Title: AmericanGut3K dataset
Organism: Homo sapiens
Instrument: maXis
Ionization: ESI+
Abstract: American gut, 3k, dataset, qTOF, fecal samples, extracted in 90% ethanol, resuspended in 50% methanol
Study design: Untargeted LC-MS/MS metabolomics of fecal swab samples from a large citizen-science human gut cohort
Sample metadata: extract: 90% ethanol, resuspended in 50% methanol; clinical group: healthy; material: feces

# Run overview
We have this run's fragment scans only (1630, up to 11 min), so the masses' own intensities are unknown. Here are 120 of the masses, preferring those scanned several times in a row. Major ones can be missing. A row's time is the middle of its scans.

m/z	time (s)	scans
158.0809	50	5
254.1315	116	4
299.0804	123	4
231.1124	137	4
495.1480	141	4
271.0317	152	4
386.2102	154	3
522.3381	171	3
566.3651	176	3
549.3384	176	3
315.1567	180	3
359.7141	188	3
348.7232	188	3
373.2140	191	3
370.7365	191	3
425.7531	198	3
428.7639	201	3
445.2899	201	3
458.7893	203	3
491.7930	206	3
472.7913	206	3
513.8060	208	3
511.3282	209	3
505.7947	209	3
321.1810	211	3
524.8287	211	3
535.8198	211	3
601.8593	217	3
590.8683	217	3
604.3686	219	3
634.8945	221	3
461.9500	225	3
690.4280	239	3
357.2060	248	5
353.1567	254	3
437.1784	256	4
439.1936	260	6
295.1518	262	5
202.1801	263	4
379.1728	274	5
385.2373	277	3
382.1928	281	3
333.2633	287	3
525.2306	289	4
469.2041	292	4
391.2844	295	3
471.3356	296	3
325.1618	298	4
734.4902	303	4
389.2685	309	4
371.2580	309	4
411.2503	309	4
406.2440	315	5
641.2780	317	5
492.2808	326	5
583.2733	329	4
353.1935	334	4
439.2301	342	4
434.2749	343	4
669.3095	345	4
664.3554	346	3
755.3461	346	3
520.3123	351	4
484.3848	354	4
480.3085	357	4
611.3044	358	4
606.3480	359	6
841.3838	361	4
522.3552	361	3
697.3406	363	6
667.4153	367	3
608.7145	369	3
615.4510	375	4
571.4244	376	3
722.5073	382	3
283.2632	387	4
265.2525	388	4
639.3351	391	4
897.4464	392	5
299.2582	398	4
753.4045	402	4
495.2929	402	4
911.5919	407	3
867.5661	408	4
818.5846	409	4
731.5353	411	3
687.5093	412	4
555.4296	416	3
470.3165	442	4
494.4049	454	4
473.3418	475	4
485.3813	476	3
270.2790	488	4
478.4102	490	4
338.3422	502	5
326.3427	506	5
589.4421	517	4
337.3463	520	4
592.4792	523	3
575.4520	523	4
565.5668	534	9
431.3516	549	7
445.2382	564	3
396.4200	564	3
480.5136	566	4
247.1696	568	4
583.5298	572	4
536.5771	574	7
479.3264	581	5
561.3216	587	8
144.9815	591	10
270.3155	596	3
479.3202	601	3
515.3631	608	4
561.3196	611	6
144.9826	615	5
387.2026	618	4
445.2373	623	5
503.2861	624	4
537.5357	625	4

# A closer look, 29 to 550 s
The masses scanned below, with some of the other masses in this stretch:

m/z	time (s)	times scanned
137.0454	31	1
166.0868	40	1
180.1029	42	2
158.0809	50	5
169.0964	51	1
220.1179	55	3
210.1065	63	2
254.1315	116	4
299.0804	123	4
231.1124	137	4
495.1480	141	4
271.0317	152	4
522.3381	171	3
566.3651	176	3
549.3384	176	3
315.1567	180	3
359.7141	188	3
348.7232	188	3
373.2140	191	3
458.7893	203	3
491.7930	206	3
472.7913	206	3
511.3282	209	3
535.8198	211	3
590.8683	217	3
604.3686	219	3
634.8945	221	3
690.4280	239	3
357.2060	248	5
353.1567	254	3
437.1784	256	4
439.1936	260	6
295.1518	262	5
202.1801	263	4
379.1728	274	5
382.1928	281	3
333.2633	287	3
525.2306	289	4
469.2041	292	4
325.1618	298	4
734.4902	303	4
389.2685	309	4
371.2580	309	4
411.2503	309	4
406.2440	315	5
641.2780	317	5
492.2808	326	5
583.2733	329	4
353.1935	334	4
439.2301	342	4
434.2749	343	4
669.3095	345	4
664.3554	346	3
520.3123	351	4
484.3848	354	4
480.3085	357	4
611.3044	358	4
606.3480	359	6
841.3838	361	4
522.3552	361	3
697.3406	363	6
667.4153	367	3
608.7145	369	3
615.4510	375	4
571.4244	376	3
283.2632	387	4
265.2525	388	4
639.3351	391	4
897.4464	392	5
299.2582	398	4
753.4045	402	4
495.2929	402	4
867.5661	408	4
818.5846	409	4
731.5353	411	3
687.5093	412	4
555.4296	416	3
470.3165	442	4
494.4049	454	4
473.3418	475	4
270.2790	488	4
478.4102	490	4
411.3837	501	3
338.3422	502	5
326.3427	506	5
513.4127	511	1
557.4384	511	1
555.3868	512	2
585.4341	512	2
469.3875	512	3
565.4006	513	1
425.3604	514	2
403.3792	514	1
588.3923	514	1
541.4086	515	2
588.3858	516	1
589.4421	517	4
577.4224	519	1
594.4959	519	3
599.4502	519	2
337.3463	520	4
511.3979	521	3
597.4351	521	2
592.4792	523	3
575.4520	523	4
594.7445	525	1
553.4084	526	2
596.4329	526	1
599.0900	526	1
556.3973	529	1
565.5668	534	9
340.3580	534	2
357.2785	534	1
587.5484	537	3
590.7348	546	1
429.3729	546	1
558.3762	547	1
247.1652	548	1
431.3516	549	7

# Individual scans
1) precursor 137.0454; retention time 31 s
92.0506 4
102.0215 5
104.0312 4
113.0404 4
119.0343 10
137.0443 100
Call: Likely formula C5H4N4O ([M+H]+, ion C5H5N4O+).

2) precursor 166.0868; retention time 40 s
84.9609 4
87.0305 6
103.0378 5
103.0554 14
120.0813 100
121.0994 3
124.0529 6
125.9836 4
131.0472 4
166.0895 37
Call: Likely Phenylalanine, NC(Cc1ccccc1)C(=O)O (C9H11NO2, [M+H]+). This scan alone may not settle the call. Confidence 0.77.
Structure candidates for C9H11NO2 [M+H]+, most likely first:
- Phenylalanine, NC(Cc1ccccc1)C(=O)O, p=0.77
- none of these, p=0.23
Peak assignments:
- 120.0813 = C8H10N+ phenylalanine immonium

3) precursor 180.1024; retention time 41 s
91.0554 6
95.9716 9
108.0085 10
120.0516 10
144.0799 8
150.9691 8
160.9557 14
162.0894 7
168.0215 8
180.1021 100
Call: Best ion formula, uncertain: C10H14NO2+.

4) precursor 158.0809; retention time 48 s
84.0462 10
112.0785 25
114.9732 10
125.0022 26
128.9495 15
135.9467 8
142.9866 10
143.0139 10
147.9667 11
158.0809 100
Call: Best ion formula, uncertain: C7H12NO3+.

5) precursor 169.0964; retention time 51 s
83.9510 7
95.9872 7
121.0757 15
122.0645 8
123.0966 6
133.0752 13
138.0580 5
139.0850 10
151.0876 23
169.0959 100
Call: Likely formula C8H12N2O2 ([M+H]+, ion C8H13N2O2+).

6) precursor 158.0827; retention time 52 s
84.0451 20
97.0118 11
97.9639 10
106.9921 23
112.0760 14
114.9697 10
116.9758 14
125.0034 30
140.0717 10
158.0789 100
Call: Neutral losses: H2O to 140.0717, CH2O2 to 112.0760. Low-mass fragments fit 112.0760 C6H10NO+, 84.0451 C4H6NO+. Commonly read as 84.0451 (glutamate or glutamine fragment), though other structures fit. Formula: undetermined. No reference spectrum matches.

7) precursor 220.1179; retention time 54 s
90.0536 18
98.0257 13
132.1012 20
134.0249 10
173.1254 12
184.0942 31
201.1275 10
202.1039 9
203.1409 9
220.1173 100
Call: Composition C9H18NO5+; not identified further.

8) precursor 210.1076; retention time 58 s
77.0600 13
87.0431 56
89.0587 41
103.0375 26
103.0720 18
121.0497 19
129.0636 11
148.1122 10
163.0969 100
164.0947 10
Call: Low-mass fragments fit 148.1122 C10H14N+, 89.0587 C4H9O2+, 87.0431 C4H7O2+, 77.0600 C3H9O2+. Commonly read as 89.0587 (polyethylene glycol unit), though other structures fit. Formula: undetermined. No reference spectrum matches.

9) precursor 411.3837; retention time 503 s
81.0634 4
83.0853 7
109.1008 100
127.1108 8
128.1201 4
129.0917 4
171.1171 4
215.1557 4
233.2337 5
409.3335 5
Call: Best ion formula, uncertain: C26H51O3+. Confidence 0.86. Likely class: Fatty Acyls.
Peak assignments:
- 83.0853 = C6H11+
- 109.1008 = C8H13+
- 127.1108 = C8H15O+

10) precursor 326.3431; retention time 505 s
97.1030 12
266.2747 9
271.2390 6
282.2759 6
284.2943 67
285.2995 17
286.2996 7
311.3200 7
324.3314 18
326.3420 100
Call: Best ion formula, uncertain: C21H44NO+. This scan alone may not settle the call. Confidence 0.90.
Structure candidates for C21H43NO [M+H]+, most likely first:
- N-propan-2-yloctadecanamide, CCCCCCCCCCCCCCCCCC(=O)NC(C)C, p=0.09
- 16-methyl-N-propan-2-ylheptadecanamide, CC(C)CCCCCCCCCCCCCCC(=O)NC(C)C, p=0.06
- none of these, p=0.85
Peak assignments:
- 284.2943 = C18H38NO+
- 326.3420 = C21H44NO+ precursor

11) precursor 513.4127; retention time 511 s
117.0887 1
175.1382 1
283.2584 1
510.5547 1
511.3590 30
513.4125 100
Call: Best ion formula, uncertain: C28H58NaO6+. This ion alone may not settle the call.

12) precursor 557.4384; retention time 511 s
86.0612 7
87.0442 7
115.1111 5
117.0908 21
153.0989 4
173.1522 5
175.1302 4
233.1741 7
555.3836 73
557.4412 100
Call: Best ion formula, uncertain: C30H62NaO7+. This ion alone may not settle the call.

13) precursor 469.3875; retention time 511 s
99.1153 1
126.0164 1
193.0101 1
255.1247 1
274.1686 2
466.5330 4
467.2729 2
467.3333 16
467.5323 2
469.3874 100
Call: Best ion formula, uncertain: C26H54NaO5+. This ion alone may not settle the call.

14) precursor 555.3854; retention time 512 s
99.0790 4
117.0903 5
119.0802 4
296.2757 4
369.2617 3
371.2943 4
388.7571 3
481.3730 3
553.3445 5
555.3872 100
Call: Best ion formula, uncertain: C29H56NaO8+. This ion alone may not settle the call.

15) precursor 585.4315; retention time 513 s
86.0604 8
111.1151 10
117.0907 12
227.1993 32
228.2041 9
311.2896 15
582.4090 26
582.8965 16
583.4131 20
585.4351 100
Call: Best ion formula, uncertain: C33H61O8+. This scan alone may not settle the call.

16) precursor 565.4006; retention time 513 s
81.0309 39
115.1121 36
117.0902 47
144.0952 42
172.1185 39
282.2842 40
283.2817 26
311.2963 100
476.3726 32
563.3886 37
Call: Low-mass fragments fit 172.1185 C6H14N5O+, 115.1121 C7H15O+. Formula: undetermined. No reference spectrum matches.

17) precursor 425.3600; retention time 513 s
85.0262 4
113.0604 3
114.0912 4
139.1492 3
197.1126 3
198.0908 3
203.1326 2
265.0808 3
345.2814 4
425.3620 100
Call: Best ion formula, uncertain: C26H49O4+. This scan alone may not settle the call.

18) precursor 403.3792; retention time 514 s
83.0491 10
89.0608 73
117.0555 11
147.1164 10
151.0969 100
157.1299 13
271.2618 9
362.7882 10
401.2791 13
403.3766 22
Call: [M+H]+ of C24H50O4; a weak lead is 2-[2-(2-octadecoxyethoxy)ethoxy]ethanol, CCCCCCCCCCCCCCCCCCOCCOCCOCCO or something close to it.

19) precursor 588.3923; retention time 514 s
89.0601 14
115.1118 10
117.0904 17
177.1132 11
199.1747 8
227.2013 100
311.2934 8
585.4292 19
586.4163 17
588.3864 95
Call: Low-mass fragments fit 115.1118 C7H15O+, 89.0601 C4H9O2+. Formula: undetermined. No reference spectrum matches.

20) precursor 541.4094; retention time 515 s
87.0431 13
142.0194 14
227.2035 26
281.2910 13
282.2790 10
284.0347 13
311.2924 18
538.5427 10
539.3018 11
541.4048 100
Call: Low-mass fragments fit 87.0431 C4H7O2+. Formula: undetermined. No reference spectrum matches.

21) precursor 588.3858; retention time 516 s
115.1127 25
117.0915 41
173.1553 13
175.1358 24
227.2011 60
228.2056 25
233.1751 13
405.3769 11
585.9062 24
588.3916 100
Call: Low-mass fragments fit 117.0915 C6H13O2+. Formula: undetermined. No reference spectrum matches.

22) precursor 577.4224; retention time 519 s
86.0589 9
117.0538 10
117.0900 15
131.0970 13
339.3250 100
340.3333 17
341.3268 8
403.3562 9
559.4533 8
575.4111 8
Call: Best ion formula, uncertain: C33H62KO5+. This ion alone may not settle the call. Confidence 0.59.
Peak assignments:
- 117.0538 = C5H9O3+
- 117.0900 = C6H13O2+
- 339.3250 = C22H43O2+
- 403.3562 = C27H47O2+

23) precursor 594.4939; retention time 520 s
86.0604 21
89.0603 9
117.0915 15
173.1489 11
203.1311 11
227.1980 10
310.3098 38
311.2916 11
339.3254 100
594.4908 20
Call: Best ion formula, uncertain: C32H68NO8+. This scan alone may not settle the call.

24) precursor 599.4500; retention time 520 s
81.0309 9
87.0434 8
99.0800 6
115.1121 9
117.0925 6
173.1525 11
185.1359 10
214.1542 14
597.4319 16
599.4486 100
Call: Best ion formula, uncertain: C32H64NaO8+. This scan alone may not settle the call.

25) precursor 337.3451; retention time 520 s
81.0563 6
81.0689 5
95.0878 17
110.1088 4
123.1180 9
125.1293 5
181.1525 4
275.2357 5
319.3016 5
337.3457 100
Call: Composition C23H45O+; not identified further. This scan alone may not settle the call.

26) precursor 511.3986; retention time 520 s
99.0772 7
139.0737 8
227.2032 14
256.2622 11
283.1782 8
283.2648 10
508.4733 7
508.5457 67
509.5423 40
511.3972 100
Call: Best ion formula, uncertain: C28H56NaO6+. This scan alone may not settle the call. Some main peaks are unassigned, so the spectrum may be mixed.

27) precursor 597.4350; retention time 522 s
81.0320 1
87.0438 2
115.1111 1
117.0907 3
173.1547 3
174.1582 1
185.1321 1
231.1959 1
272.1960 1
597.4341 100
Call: Best ion formula, uncertain: C32H62NaO8+. This ion alone may not settle the call. Confidence 0.76.
Peak assignments:
- 87.0438 = C4H7O2+
- 115.1111 = C7H15O+
- 117.0907 = C6H13O2+
- 185.1321 = C14H17+
- 231.1959 = C13H27O3+
- 597.4341 = C32H62NaO8+ precursor

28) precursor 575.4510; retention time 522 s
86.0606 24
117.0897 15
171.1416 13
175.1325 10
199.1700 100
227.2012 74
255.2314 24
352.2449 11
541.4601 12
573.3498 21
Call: Best ion formula, uncertain: C32H63O8+. Confidence 0.81.
Peak assignments:
- 117.0897 = C6H13O2+
- 175.1325 = C9H19O3+
- 199.1700 = C12H23O2+
- 227.2012 = C14H27O2+
- 255.2314 = C16H31O2+

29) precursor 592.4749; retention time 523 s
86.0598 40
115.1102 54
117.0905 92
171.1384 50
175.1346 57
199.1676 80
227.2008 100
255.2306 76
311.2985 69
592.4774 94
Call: Best ion formula, uncertain: C32H66NO8+. This scan alone may not settle the call. Confidence 0.72.
Peak assignments:
- 117.0905 = C6H13O2+
- 171.1384 = C10H19O2+
- 175.1346 = C12H17N+•
- 199.1676 = C12H23O2+
- 227.2008 = C14H27O2+
- 255.2306 = C16H31O2+
- 592.4774 = C32H66NO8+ precursor

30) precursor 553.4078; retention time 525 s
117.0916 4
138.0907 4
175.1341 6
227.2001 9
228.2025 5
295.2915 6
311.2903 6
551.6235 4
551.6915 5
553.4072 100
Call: Best ion formula, uncertain: C30H58NaO7+. This ion alone may not settle the call.

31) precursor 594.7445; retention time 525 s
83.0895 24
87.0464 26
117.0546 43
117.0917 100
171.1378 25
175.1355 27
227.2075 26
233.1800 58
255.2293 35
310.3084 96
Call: Low-mass fragments fit 117.0917 C6H13O2+, 117.0546 C5H9O3+. Formula: undetermined. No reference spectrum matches.

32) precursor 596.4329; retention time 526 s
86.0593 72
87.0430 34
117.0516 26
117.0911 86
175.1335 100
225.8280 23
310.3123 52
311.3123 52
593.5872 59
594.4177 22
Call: Low-mass fragments fit 117.0911 C6H13O2+, 87.0430 C4H7O2+, 86.0593 C4H8NO+. Candidate ion formulas, none certain: C37H58NO5+ 0.15. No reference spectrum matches.

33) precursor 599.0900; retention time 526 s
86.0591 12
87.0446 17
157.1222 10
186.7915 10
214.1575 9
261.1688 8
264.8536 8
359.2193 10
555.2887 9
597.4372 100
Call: Low-mass fragments fit 157.1222 C9H17O2+, 87.0446 C4H7O2+, 86.0591 C4H8NO+. Formula: undetermined. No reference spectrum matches.

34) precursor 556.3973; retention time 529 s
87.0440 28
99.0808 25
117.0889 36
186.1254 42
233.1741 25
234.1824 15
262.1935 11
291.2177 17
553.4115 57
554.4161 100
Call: Best ion formula, uncertain: C34H54NO5+. This scan alone may not settle the call. Some main peaks are unassigned, so the spectrum may be mixed.

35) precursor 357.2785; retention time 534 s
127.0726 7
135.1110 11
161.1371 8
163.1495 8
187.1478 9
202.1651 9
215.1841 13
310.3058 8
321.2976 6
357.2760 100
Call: Best ion formula, uncertain: C24H37O2+.

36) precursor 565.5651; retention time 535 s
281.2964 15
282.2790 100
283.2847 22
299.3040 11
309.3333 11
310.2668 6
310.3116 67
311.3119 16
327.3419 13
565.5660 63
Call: Likely N-[2-(hexadecanoylamino)ethyl]octadecanamide, CCCCCCCCCCCCCCCCCC(=O)NCCNC(=O)CCCCCCCCCCCCCCC or a close isomer (C36H72N2O2, [M+H]+). Confidence 0.71.
Peak assignments:
- 282.2790 = C18H36NO+
- 299.3040 = C18H39N2O+
- 310.3116 = C20H40NO+
- 565.5660 = C36H73N2O2+ precursor

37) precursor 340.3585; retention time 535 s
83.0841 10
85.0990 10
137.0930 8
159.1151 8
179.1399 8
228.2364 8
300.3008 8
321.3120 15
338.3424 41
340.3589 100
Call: Best ion formula, uncertain: C22H46NO+. This scan alone may not settle the call.

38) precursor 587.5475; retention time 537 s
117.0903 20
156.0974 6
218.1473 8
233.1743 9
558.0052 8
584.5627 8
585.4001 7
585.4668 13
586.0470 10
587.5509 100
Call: Appears at about the same time as scan 36, and the two masses fit one molecule, C36H72N2O2, as [M+H]+ there and [M+Na]+ here. That would make the ion C36H72N2NaO2+.

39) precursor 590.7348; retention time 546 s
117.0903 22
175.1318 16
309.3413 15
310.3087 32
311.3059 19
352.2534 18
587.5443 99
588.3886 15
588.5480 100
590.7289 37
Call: Formula: undetermined. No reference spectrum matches.

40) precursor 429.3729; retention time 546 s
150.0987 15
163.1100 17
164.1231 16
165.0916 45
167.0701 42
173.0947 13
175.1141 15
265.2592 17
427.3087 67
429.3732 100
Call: Best ion formula, uncertain: C29H49O2+.

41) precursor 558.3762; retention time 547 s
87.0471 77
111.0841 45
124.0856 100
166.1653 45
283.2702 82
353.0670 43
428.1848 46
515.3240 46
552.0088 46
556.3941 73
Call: Formula: undetermined. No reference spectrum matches.

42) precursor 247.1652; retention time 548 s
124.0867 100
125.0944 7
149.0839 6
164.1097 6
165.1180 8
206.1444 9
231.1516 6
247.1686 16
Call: Best ion formula, uncertain: C12H19N6+. This scan alone may not settle the call. Confidence 0.79.
Peak assignments:
- 124.0867 = C6H10N3+
- 247.1686 = C12H19N6+ precursor

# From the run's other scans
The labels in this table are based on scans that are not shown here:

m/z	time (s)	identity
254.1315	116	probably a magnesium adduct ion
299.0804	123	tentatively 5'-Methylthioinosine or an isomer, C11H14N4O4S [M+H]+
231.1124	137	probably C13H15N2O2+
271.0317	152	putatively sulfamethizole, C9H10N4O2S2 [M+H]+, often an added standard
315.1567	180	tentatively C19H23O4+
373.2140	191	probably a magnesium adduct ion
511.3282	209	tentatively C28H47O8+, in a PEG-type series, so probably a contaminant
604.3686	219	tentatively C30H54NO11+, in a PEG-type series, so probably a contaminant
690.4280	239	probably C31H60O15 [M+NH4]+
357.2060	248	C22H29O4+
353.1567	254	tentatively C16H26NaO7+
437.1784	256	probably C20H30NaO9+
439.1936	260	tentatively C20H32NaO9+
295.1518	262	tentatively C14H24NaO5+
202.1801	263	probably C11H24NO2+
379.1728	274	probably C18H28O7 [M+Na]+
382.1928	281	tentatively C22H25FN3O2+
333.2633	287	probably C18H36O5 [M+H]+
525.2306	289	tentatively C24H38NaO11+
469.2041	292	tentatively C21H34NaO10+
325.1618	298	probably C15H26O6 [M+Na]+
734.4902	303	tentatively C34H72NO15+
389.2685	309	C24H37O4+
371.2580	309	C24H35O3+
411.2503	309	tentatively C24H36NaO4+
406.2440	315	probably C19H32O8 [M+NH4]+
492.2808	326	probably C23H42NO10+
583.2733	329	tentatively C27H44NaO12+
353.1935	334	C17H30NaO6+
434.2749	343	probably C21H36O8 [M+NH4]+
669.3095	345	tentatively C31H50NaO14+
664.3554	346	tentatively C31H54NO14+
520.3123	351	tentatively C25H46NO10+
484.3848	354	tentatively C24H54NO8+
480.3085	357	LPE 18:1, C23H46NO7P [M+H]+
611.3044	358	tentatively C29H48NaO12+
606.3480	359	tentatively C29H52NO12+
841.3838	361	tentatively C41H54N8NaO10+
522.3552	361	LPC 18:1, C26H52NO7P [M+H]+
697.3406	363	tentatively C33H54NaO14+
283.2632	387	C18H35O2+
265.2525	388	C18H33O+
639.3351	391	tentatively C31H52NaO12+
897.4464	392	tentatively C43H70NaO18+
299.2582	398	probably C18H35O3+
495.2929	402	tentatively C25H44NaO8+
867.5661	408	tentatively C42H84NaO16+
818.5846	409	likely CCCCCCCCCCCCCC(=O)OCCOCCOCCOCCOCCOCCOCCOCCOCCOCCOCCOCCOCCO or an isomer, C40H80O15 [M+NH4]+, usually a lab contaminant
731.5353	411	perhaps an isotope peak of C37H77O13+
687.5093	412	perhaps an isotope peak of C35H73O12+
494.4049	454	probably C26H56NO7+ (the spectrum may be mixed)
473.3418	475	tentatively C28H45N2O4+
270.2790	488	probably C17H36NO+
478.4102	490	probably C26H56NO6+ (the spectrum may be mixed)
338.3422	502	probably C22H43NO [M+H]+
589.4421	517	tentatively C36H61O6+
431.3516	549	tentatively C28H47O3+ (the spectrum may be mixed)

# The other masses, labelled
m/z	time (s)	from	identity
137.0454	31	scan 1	probably C5H4N4O [M+H]+
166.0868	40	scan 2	likely Phenylalanine, C9H11NO2 [M+H]+
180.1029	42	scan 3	tentatively C10H14NO2+
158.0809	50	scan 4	tentatively C7H12NO3+
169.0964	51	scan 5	probably C8H12N2O2 [M+H]+
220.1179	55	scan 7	probably C9H18NO5+
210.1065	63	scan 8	unknown
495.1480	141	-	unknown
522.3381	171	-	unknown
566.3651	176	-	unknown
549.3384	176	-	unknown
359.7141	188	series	likely an ethoxylated polymer, one of a series with steps of C2H4O
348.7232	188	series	likely an ethoxylated polymer, one of a series with steps of C2H4O
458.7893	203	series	likely an ethoxylated polymer, one of a series with steps of C2H4O
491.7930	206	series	likely an ethoxylated polymer, one of a series with steps of C2H4O
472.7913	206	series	likely an ethoxylated polymer, one of a series with steps of C2H4O
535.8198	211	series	likely an ethoxylated polymer, one of a series with steps of C2H4O
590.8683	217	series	likely an ethoxylated polymer, one of a series with steps of C2H4O
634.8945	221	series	likely an ethoxylated polymer, one of a series with steps of C2H4O
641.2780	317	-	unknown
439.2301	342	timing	probably [M+Na]+ of the molecule that gives 434.2749 (C21H36O8)
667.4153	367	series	likely an ethoxylated polymer, one of a series with steps of C2H4O
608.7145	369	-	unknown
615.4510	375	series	likely an ethoxylated polymer, one of a series with steps of C2H4O
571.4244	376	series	likely an ethoxylated polymer, one of a series with steps of C2H4O
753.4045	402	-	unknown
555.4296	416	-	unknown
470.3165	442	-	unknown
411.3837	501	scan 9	tentatively C26H51O3+
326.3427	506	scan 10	tentatively C21H44NO+
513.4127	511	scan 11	tentatively C28H58NaO6+
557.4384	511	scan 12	tentatively C30H62NaO7+
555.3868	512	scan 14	tentatively C29H56NaO8+
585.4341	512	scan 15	tentatively C33H61O8+
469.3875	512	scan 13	tentatively C26H54NaO5+
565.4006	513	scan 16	unknown
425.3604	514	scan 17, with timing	tentatively C26H49O4+, though it may just be [M+Na]+ of the molecule that gives 403.3792 (tentatively 2-[2-(2-octadecoxyethoxy)ethoxy]ethanol or an isomer), usually a lab contaminant
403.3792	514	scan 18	tentatively 2-[2-(2-octadecoxyethoxy)ethoxy]ethanol or an isomer, C24H50O4 [M+H]+, usually a lab contaminant
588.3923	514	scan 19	unknown
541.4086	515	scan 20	unknown
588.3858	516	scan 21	unknown
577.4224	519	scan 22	tentatively C33H62KO5+
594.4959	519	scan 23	tentatively C32H68NO8+
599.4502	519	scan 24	tentatively C32H64NaO8+
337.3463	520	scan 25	probably C23H45O+
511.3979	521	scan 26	tentatively C28H56NaO6+ (the spectrum may be mixed)
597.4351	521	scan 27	tentatively C32H62NaO8+
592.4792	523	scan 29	tentatively C32H66NO8+
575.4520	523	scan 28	tentatively C32H63O8+
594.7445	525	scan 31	unknown
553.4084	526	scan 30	tentatively C30H58NaO7+
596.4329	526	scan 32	unknown
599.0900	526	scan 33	unknown
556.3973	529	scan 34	tentatively C34H54NO5+ (the spectrum may be mixed)
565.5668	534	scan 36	likely N-[2-(hexadecanoylamino)ethyl]octadecanamide or an isomer, C36H72N2O2 [M+H]+, usually a lab contaminant
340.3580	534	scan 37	tentatively C22H46NO+
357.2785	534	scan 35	tentatively C24H37O2+
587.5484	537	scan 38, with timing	probably [M+Na]+ of the molecule that gives 565.5668 (likely N-[2-(hexadecanoylamino)ethyl]octadecanamide or an isomer), usually a lab contaminant
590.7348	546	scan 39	unknown
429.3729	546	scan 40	tentatively C29H49O2+
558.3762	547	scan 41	unknown
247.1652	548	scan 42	tentatively C12H19N6+

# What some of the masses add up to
- At 343 s, 2 masses probably come from one molecule, C21H36O8: 434.2749 [M+NH4]+ and 439.2301 [M+Na]+.
- At 534 s, 2 masses probably come from one molecule, likely N-[2-(hexadecanoylamino)ethyl]octadecanamide or an isomer (C36H72N2O2), usually a lab contaminant: 565.5668 [M+H]+ and 587.5484 [M+Na]+.